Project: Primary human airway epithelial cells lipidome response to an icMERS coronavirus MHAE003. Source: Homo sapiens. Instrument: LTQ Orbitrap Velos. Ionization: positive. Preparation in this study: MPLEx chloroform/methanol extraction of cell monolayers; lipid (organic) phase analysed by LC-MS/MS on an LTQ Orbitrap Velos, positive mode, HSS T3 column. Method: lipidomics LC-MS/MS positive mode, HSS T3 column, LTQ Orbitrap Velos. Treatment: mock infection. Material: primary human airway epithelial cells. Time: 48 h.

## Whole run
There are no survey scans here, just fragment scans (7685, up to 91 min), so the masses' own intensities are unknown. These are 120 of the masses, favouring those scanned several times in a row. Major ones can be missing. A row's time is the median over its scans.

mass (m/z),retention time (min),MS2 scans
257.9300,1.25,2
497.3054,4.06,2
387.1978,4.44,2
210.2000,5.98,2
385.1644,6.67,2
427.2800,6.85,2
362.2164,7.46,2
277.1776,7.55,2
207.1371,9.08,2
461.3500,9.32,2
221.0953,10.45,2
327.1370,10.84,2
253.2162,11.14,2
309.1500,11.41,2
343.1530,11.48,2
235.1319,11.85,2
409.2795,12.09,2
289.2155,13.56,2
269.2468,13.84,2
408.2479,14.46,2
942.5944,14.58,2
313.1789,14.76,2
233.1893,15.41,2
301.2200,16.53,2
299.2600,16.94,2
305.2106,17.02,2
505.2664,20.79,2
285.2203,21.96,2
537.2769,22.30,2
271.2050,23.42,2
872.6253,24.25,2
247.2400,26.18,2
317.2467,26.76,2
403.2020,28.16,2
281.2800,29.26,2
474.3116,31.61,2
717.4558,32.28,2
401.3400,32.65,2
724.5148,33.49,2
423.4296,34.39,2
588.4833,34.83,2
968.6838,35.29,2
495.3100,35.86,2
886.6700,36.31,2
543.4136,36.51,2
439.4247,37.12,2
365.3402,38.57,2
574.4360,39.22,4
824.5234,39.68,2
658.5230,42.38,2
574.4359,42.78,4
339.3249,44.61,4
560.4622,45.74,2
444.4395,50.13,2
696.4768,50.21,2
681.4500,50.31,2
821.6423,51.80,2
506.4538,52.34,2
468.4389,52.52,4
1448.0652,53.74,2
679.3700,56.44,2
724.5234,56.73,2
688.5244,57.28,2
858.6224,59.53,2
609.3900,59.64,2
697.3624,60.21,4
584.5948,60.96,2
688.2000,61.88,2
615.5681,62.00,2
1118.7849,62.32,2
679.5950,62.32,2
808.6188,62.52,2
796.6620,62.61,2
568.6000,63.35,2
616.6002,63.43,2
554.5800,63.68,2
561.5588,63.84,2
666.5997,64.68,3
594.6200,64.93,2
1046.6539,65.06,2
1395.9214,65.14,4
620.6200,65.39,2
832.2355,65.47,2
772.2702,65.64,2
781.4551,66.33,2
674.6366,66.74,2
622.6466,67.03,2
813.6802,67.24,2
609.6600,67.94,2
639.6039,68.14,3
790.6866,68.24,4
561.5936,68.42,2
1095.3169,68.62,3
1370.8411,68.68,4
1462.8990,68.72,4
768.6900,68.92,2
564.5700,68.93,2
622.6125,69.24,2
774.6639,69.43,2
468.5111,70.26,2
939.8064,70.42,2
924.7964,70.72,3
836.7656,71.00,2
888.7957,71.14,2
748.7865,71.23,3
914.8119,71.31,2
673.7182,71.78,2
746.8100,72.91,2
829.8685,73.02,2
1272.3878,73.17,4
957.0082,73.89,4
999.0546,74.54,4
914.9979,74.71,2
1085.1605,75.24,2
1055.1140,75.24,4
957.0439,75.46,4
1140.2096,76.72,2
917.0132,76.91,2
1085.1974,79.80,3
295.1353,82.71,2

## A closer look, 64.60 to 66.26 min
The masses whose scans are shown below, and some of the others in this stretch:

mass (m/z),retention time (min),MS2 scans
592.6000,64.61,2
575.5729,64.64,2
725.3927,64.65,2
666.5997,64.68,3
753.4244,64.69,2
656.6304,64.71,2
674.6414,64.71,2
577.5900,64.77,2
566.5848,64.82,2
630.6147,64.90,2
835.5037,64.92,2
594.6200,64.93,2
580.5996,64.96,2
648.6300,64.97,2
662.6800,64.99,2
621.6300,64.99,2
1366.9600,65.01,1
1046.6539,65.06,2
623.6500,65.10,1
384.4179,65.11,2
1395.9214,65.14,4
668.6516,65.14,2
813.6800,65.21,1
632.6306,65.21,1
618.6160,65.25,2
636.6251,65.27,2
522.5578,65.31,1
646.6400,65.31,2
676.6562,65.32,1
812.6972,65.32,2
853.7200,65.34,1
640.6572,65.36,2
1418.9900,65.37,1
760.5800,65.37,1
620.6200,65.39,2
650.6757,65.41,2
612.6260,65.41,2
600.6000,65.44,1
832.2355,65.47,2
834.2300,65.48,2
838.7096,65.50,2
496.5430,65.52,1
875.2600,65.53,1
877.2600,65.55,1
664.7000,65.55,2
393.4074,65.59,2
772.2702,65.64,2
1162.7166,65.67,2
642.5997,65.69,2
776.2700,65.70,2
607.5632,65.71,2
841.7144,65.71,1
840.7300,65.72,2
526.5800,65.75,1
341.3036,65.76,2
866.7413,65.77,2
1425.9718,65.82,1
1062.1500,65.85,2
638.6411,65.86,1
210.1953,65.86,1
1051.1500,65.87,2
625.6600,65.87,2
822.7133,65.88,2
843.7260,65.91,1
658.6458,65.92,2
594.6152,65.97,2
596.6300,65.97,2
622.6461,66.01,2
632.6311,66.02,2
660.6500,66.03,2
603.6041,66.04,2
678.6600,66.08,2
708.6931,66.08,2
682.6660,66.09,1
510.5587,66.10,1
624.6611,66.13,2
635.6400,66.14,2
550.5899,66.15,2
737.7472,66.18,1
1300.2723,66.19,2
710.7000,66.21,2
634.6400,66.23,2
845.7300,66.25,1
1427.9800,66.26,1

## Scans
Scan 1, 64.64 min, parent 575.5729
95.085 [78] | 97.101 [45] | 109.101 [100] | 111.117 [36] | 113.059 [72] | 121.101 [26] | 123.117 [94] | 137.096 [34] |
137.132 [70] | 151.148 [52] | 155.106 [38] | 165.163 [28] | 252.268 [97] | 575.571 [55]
Ion formula probably C39H75O2+. Confidence 0.56.
Peak assignments:
- 95.085: C7H11+
- 97.101: C7H13+
- 109.101: C8H13+
- 111.117: C8H15+
- 113.059: C6H9O2+
- 121.101: C9H13+
- 123.117: C9H15+
- 137.096: C9H13O+
- 137.132: C10H17+
- 151.148: C11H19+
- 155.106: C9H15O2+
- 165.163: C12H21+
- 575.571: precursor

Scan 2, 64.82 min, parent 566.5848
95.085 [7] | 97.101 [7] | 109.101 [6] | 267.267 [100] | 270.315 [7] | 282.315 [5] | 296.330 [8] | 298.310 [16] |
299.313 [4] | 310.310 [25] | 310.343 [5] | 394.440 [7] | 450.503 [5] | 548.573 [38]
Likely formula C37H75NO2 ([M+H]+, ion C37H76NO2+). Confidence 0.79.
Peak assignments:
- 95.085: C7H11+
- 97.101: C7H13+
- 109.101: C8H13+
- 267.267: C18H35O+
- 270.315: C18H40N+
- 282.315: C19H40N+
- 296.330: C20H42N+
- 298.310: C19H40NO+
- 310.310: C20H40NO+
- 394.440: C27H56N+
- 450.503: C31H64N+
- 548.573: C37H74NO+

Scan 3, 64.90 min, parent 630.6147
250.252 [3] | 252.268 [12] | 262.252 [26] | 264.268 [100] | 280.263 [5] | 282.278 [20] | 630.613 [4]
ceramide; Cer 18:1;O2/24:1; C42H81NO3; [M+H-H2O]+. Double-bond positions are not determined.
Peak assignments:
- 252.268: C17H34N+
- 262.252: C18H32N+
- 264.268: C18H34N+
- 280.263: C18H34NO+
- 282.278: C18H36NO+
- 630.613: precursor

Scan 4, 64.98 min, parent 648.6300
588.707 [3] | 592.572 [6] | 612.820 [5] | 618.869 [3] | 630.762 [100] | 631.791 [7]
Comes out with scan 3, and together they fit one molecule, C42H81NO3, as [M+H-H2O]+ there and [M+H]+ here. So this ion is probably C42H82NO3+.

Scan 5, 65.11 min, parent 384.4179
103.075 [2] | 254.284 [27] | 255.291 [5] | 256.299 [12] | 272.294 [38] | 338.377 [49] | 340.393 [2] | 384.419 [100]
Composition C25H54NO+; not identified further. Confidence 0.96.
Peak assignments:
- 254.284: C17H36N+
- 256.299: C17H38N+
- 272.294: C17H38NO+
- 338.377: C23H48N+
- 384.419: precursor

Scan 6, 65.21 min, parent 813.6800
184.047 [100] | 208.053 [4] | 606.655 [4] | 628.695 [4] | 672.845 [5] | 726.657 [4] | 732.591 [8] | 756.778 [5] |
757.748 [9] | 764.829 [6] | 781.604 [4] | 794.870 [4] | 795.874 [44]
Ion formula probably C47H94N2O6P+.

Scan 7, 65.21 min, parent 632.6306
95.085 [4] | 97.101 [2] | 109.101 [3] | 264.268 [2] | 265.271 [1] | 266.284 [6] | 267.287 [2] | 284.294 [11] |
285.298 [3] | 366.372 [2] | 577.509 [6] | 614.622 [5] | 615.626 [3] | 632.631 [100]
Composition C42H82NO2+; not identified further. Confidence 0.99.
Peak assignments:
- 95.085: C7H11+
- 97.101: C7H13+
- 109.101: C8H13+
- 264.268: C18H34N+
- 266.284: C18H36N+
- 284.294: C18H38NO+
- 366.372: C24H48NO+
- 614.622: C42H80NO+
- 632.631: precursor

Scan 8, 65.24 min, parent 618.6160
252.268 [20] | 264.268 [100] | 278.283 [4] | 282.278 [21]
Lipid: Cer 18:1;O2/23:0 (C41H81NO3, [M+H-H2O]+). Double-bond positions are not determined.
Peak assignments:
- 252.268: C17H34N+
- 264.268: C18H34N+
- 278.283: C19H36N+
- 282.278: C18H36NO+

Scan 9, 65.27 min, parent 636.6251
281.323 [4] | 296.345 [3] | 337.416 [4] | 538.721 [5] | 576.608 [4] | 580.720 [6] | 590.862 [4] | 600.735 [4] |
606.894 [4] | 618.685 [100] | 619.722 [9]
Ion formula probably C41H82NO3+.

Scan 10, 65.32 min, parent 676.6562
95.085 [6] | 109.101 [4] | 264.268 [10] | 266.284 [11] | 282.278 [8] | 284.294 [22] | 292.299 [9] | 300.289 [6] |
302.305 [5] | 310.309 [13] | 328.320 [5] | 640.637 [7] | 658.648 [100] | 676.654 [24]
Likely formula C44H85NO3 ([M+H]+, ion C44H86NO3+). Confidence 0.99. Likely class: Sphingolipids.
Peak assignments:
- 95.085: C7H11+
- 264.268: C18H34N+
- 266.284: C18H36N+
- 282.278: C18H36NO+
- 284.294: C18H38NO+
- 292.299: C20H38N+
- 300.289: C18H38NO2+
- 302.305: C18H40NO2+
- 310.309: C20H40NO+
- 328.320: C20H42NO2+
- 640.637: C44H82NO+
- 658.648: C44H84NO2+
- 676.654: precursor

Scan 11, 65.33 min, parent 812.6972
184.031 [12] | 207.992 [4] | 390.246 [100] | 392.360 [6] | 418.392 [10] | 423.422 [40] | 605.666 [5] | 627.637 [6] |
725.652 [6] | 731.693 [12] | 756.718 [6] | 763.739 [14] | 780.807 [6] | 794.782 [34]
Composition C48H94NO8+; not identified further. A better scan would help confirm this.

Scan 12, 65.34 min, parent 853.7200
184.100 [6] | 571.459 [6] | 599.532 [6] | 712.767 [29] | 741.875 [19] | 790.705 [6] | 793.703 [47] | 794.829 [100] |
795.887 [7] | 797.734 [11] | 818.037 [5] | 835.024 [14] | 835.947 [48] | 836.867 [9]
Composition C50H97N2O8+; not identified further. Another ion of the same compound would help confirm this. Some main peaks are unassigned, so the spectrum may be mixed.

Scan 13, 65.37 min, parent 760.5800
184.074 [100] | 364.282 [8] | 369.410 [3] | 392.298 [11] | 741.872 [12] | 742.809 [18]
[M+H]+ of PC 34:1, C42H82NO8P (rule-based lipid annotation). Only the total of carbons and double bonds is known.
Peak assignments:
- 184.074: C5H15NO4P+

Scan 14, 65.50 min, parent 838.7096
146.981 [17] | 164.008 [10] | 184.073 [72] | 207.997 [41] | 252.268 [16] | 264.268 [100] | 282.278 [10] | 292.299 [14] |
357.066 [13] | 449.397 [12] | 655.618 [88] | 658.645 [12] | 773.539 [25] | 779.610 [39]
Lipid: HexCer 18:1;O2/26:1 (C50H95NO8, [M+H]+). Double-bond positions are not determined.
Peak assignments:
- 252.268: C17H34N+
- 264.268: C18H34N+
- 282.278: C18H36NO+
- 292.299: C20H38N+
- 449.397: C29H53O3+
- 655.618: C41H83O5+
- 658.645: C44H84NO2+

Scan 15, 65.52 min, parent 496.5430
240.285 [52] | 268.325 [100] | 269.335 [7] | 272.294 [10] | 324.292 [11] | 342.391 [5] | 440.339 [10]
Ion formula probably C33H70NO+.

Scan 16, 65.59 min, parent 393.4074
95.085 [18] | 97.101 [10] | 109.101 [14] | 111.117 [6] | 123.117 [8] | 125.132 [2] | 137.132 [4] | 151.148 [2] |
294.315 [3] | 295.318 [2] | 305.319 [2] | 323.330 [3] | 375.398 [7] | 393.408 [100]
Likely formula C27H52O ([M+H]+, ion C27H53O+). Confidence 0.86.
Possible structures for C27H52O [M+H]+ (probability):
- heptacos-18-en-2-one, CCCCCCCCC=CCCCCCCCCCCCCCCCC(C)=O (9%)
- CCCCCCCCC=CCCCCCCCCCCCC(=O)CCCCC (in silico) (4%)
- heptacos-18-en-10-one, CCCCCCCCC=CCCCCCCCC(=O)CCCCCCCCC (3%)
- CCCCCCCCC=CCCCCCCCCCCCCCC(=O)CCC (in silico) (3%)
- other (81%)
Peak assignments:
- 95.085: C7H11+
- 97.101: C7H13+
- 109.101: C8H13+
- 111.117: C8H15+
- 123.117: C9H15+
- 125.132: C9H17+
- 137.132: C10H17+
- 151.148: C11H19+
- 305.319: C22H41+
- 323.330: C22H43O+
- 375.398: C27H51+
- 393.408: precursor

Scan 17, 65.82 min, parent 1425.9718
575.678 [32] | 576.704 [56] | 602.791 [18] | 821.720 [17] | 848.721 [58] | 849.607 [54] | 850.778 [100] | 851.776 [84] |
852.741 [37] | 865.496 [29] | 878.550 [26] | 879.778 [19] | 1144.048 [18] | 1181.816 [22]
Ion formula probably C77H144NaO17P2+. A better scan would help confirm this. Some main peaks are unassigned, so the spectrum may be mixed.

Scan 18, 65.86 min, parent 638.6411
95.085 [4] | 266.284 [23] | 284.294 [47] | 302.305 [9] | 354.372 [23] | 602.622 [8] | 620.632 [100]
Likely the lipid Cer 41:0;O2 (C41H83NO3, [M+H]+). Confidence 0.82.
Peak assignments:
- 266.284: C18H36N+
- 284.294: C18H38NO+
- 302.305: C18H40NO2+
- 354.372: C23H48NO+
- 602.622: C41H80NO+
- 620.632: C41H82NO2+

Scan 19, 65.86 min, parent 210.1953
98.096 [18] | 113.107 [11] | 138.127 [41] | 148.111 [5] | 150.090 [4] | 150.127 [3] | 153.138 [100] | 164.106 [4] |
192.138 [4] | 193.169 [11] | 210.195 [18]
Likely formula C12H23N3 ([M+H]+, ion C12H24N3+). Confidence 0.85.
Peak assignments:
- 98.096: C6H12N+
- 113.107: C6H13N2+
- 138.127: C9H16N+
- 153.138: C9H17N2+
- 193.169: C12H21N2+
- 210.195: precursor

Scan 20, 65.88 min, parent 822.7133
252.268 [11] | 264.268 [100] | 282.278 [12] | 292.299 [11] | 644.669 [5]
Tentatively the lipid HexCer 44:1;O2 (C50H97NO8, [M+H-H2O]+). Confidence 0.51.
Peak assignments:
- 252.268: C17H34N+
- 264.268: C18H34N+
- 282.278: C18H36NO+
- 292.299: C20H38N+
- 644.669: C44H86NO+

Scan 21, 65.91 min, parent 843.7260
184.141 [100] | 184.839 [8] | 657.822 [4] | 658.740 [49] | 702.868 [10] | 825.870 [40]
Ion formula probably C49H100N2O6P+. A better scan would help confirm this. Some main peaks are unassigned, so the spectrum may be mixed.

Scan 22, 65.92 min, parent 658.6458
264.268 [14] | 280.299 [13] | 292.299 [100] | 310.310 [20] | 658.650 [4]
Composition C44H84NO2+; not identified further. Confidence 1.00.
Peak assignments:
- 264.268: C18H34N+
- 280.299: C19H38N+
- 292.299: C20H38N+
- 310.310: C20H40NO+
- 658.650: precursor

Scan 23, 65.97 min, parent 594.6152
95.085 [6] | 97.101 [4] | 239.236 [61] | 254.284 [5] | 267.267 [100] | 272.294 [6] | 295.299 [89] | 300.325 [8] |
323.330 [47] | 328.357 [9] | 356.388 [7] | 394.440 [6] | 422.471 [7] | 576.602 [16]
Best formula C39H79NO2 as [M+H]+; not identified further.
Peak assignments:
- 95.085: C7H11+
- 97.101: C7H13+
- 239.236: C16H31O+
- 254.284: C17H36N+
- 267.267: C18H35O+
- 272.294: C17H38NO+
- 295.299: C20H39O+
- 300.325: C19H42NO+
- 323.330: C22H43O+
- 328.357: C21H46NO+
- 356.388: C23H50NO+
- 394.440: C27H56N+
- 422.471: C29H60N+
- 576.602: C39H78NO+

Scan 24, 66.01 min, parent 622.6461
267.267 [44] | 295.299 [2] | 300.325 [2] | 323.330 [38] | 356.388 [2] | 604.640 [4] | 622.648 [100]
Ion formula probably C41H84NO2+. Confidence 0.86.
Peak assignments:
- 267.267: C18H35O+
- 295.299: C20H39O+
- 323.330: C22H43O+
- 604.640: C41H82NO+
- 622.648: precursor

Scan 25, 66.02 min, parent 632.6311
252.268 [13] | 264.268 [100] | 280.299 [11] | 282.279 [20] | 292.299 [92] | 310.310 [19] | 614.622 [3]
[M+H-H2O]+ of Cer 42:1;O2, C42H83NO3 (rule-based lipid annotation).
Peak assignments:
- 252.268: C17H34N+
- 264.268: C18H34N+
- 280.299: C19H38N+
- 282.279: C18H36NO+
- 292.299: C20H38N+
- 310.310: C20H40NO+

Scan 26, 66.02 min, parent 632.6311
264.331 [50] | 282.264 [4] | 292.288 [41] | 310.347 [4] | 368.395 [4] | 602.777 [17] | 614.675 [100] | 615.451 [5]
Composition C42H82NO2+; not identified further. A better scan would help confirm this. Some main peaks are unassigned, so the spectrum may be mixed.

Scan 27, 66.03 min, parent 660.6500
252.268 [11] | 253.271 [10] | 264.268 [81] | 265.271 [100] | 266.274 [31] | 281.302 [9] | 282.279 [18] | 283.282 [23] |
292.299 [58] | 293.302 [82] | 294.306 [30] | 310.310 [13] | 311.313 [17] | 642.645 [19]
No confident formula. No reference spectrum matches.

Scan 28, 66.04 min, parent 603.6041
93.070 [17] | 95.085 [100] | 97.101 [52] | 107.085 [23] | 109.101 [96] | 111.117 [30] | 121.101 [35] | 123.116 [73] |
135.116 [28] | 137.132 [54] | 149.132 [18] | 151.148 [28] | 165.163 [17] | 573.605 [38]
Tentative formulas, best first: C41H79O2+ 0.59. Under C41H79O2+: fragments: 165.163 C12H21+, 151.148 C11H19+, 149.132 C11H17+, 137.132 C10H17+, 135.116 C10H15+, 123.116 C9H15+, 121.101 C9H13+, 111.117 C8H15+, 109.101 C8H13+, 107.085 C8H11+, 97.101 C7H13+, 95.085 C7H11+, 93.070 C7H9+. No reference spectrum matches.

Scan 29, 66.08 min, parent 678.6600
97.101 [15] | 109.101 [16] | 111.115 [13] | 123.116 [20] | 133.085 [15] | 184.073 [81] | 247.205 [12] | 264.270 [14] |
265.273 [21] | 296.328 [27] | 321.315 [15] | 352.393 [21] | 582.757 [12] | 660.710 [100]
Low-mass fragments fit 123.116 C9H15+, 109.101 C8H13+, 97.101 C7H13+. No confident formula. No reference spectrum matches.

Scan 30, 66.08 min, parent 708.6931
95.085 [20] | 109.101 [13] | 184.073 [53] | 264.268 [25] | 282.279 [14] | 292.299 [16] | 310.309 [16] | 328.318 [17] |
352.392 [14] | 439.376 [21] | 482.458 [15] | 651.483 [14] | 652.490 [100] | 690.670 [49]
Low-mass fragments fit 109.101 C8H13+, 95.085 C7H11+. No confident formula. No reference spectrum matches.

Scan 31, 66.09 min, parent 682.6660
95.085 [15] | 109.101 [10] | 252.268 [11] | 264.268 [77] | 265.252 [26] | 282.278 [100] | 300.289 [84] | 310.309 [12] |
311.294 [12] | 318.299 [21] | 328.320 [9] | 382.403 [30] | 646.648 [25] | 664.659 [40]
Likely formula C43H87NO4 ([M+H]+, ion C43H88NO4+). Confidence 0.97. Likely class: Sphingolipids.
Peak assignments:
- 95.085: C7H11+
- 109.101: C8H13+
- 252.268: C17H34N+
- 264.268: C18H34N+
- 265.252: C18H33O+
- 282.278: C18H36NO+
- 300.289: C18H38NO2+
- 310.309: C20H40NO+
- 311.294: C20H39O2+
- 318.299: C18H40NO3+
- 328.320: C20H42NO2+
- 382.403: C25H52NO+
- 646.648: C43H84NO2+
- 664.659: C43H86NO3+

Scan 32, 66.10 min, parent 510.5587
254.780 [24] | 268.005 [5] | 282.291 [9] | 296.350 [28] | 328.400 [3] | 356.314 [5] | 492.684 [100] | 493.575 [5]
Ion formula probably C34H72NO+. A better scan would help confirm this.

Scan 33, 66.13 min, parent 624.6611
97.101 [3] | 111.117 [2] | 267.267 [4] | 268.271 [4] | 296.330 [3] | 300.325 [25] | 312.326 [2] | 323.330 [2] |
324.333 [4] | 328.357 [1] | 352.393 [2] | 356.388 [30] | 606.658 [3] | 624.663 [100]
Tentative formulas, best first: C41H86NO2+ 0.51. Under C41H86NO2+: assigned product ions: 356.388 C23H50NO+, 352.393 C24H50N+, 328.357 C21H46NO+, 323.330 C22H43O+, 312.326 C20H42NO+, 300.325 C19H42NO+, 296.330 C20H42N+, 267.267 C18H35O+, 111.117 C8H15+, 97.101 C7H13+. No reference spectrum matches.

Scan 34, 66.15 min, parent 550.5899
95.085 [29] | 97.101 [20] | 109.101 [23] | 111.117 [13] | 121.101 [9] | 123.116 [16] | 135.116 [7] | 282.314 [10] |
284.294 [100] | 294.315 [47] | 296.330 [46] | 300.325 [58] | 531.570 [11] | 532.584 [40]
Tentative formulas, best first: C37H76NO+ 0.83. The first would be C37H75NO as [M+H]+. Under C37H76NO+: fragment formulas: 300.325 C19H42NO+, 296.330 C20H42N+, 294.315 C20H40N+, 284.294 C18H38NO+, 282.314 C19H40N+, 135.116 C10H15+, 123.116 C9H15+, 121.101 C9H13+, 111.117 C8H15+, 109.101 C8H13+, 97.101 C7H13+, 95.085 C7H11+. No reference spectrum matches.

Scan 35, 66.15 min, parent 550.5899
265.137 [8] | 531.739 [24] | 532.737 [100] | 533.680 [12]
Ion formula probably C37H76NO+.

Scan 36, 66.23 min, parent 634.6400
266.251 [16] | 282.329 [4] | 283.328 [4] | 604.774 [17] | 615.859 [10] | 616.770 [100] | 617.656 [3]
Reads as inorganic or metal-containing ion. A better scan would help confirm this. Confidence 0.78.

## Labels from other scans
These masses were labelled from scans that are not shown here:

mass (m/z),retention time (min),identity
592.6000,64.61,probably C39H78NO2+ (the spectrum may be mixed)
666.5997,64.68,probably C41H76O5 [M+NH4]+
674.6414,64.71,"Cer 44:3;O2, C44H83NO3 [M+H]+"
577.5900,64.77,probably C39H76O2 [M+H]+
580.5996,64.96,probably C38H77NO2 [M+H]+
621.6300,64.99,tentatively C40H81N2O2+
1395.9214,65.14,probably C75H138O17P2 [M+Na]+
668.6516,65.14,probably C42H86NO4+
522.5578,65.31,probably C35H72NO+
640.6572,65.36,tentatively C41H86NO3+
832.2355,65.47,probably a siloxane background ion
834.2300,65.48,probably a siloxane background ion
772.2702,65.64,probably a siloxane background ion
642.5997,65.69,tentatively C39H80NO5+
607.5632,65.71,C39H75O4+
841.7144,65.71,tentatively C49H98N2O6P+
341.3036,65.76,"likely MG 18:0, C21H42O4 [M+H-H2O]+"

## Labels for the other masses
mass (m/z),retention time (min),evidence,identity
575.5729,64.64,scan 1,tentatively C39H75O2+
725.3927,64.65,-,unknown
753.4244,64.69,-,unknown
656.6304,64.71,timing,probably [M+H-H2O]+ of the molecule that gives 674.6414 (Cer 44:3;O2)
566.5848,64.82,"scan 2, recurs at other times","probably C37H75NO2 [M+H]+ (perhaps background, or a peak's tail)"
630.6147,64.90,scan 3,"Cer 18:1;O2/24:1, C42H81NO3 [M+H-H2O]+"
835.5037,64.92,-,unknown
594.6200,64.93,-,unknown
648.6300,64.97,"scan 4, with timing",probably [M+H]+ of the molecule that gives 630.6147 (Cer 18:1;O2/24:1)
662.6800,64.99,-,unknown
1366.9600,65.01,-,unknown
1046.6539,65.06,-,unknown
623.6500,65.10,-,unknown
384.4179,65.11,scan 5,C25H54NO+
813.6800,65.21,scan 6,tentatively C47H94N2O6P+
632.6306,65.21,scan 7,C42H82NO2+
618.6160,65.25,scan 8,"Cer 18:1;O2/23:0, C41H81NO3 [M+H-H2O]+"
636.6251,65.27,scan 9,tentatively C41H82NO3+
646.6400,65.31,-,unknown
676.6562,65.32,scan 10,probably C44H85NO3 [M+H]+
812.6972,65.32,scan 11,probably C48H94NO8+
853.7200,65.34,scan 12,probably C50H97N2O8+ (the spectrum may be mixed)
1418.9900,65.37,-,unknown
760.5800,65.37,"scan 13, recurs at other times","PC 34:1, C42H82NO8P [M+H]+ (perhaps background, or a peak's tail)"
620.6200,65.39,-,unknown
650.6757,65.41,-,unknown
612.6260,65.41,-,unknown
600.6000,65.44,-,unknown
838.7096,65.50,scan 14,"HexCer 18:1;O2/26:1, C50H95NO8 [M+H]+"
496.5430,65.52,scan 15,tentatively C33H70NO+
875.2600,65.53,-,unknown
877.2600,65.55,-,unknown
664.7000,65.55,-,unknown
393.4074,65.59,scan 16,probably C27H52O [M+H]+
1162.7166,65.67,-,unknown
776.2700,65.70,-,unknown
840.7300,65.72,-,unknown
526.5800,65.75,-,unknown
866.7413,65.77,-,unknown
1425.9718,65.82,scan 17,tentatively C77H144NaO17P2+ (the spectrum may be mixed)
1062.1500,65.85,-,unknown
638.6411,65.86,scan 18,"likely Cer 41:0;O2, C41H83NO3 [M+H]+"
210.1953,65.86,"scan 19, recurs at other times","probably C12H23N3 [M+H]+ (perhaps background, or a peak's tail)"
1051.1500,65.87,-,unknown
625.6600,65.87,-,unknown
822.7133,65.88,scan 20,"tentatively HexCer 44:1;O2, C50H97NO8 [M+H-H2O]+"
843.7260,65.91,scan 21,tentatively C49H100N2O6P+ (the spectrum may be mixed)
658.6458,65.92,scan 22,C44H84NO2+
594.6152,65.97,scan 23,probably C39H79NO2 [M+H]+
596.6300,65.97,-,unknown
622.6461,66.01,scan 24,tentatively C41H84NO2+
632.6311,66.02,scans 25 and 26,"Cer 42:1;O2, C42H83NO3 [M+H-H2O]+"
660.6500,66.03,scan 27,unknown
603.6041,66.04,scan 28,unknown
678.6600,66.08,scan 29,unknown
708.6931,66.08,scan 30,unknown
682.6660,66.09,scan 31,probably C43H87NO4 [M+H]+
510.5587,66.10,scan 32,tentatively C34H72NO+
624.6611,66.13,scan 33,unknown
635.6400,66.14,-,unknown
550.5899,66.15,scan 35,tentatively C37H76NO+
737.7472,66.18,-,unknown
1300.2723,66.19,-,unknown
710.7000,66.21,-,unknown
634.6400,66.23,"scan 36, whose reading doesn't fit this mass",unknown
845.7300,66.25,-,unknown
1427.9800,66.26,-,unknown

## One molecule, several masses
- At 64.71 min, 2 masses probably come from one molecule, Cer 44:3;O2 (C44H83NO3): 674.6414 [M+H]+ and 656.6304 [M+H-H2O]+.
- At 64.90 min, 2 masses probably come from one molecule, Cer 18:1;O2/24:1 (C42H81NO3): 630.6147 [M+H-H2O]+ and 648.6300 [M+H]+.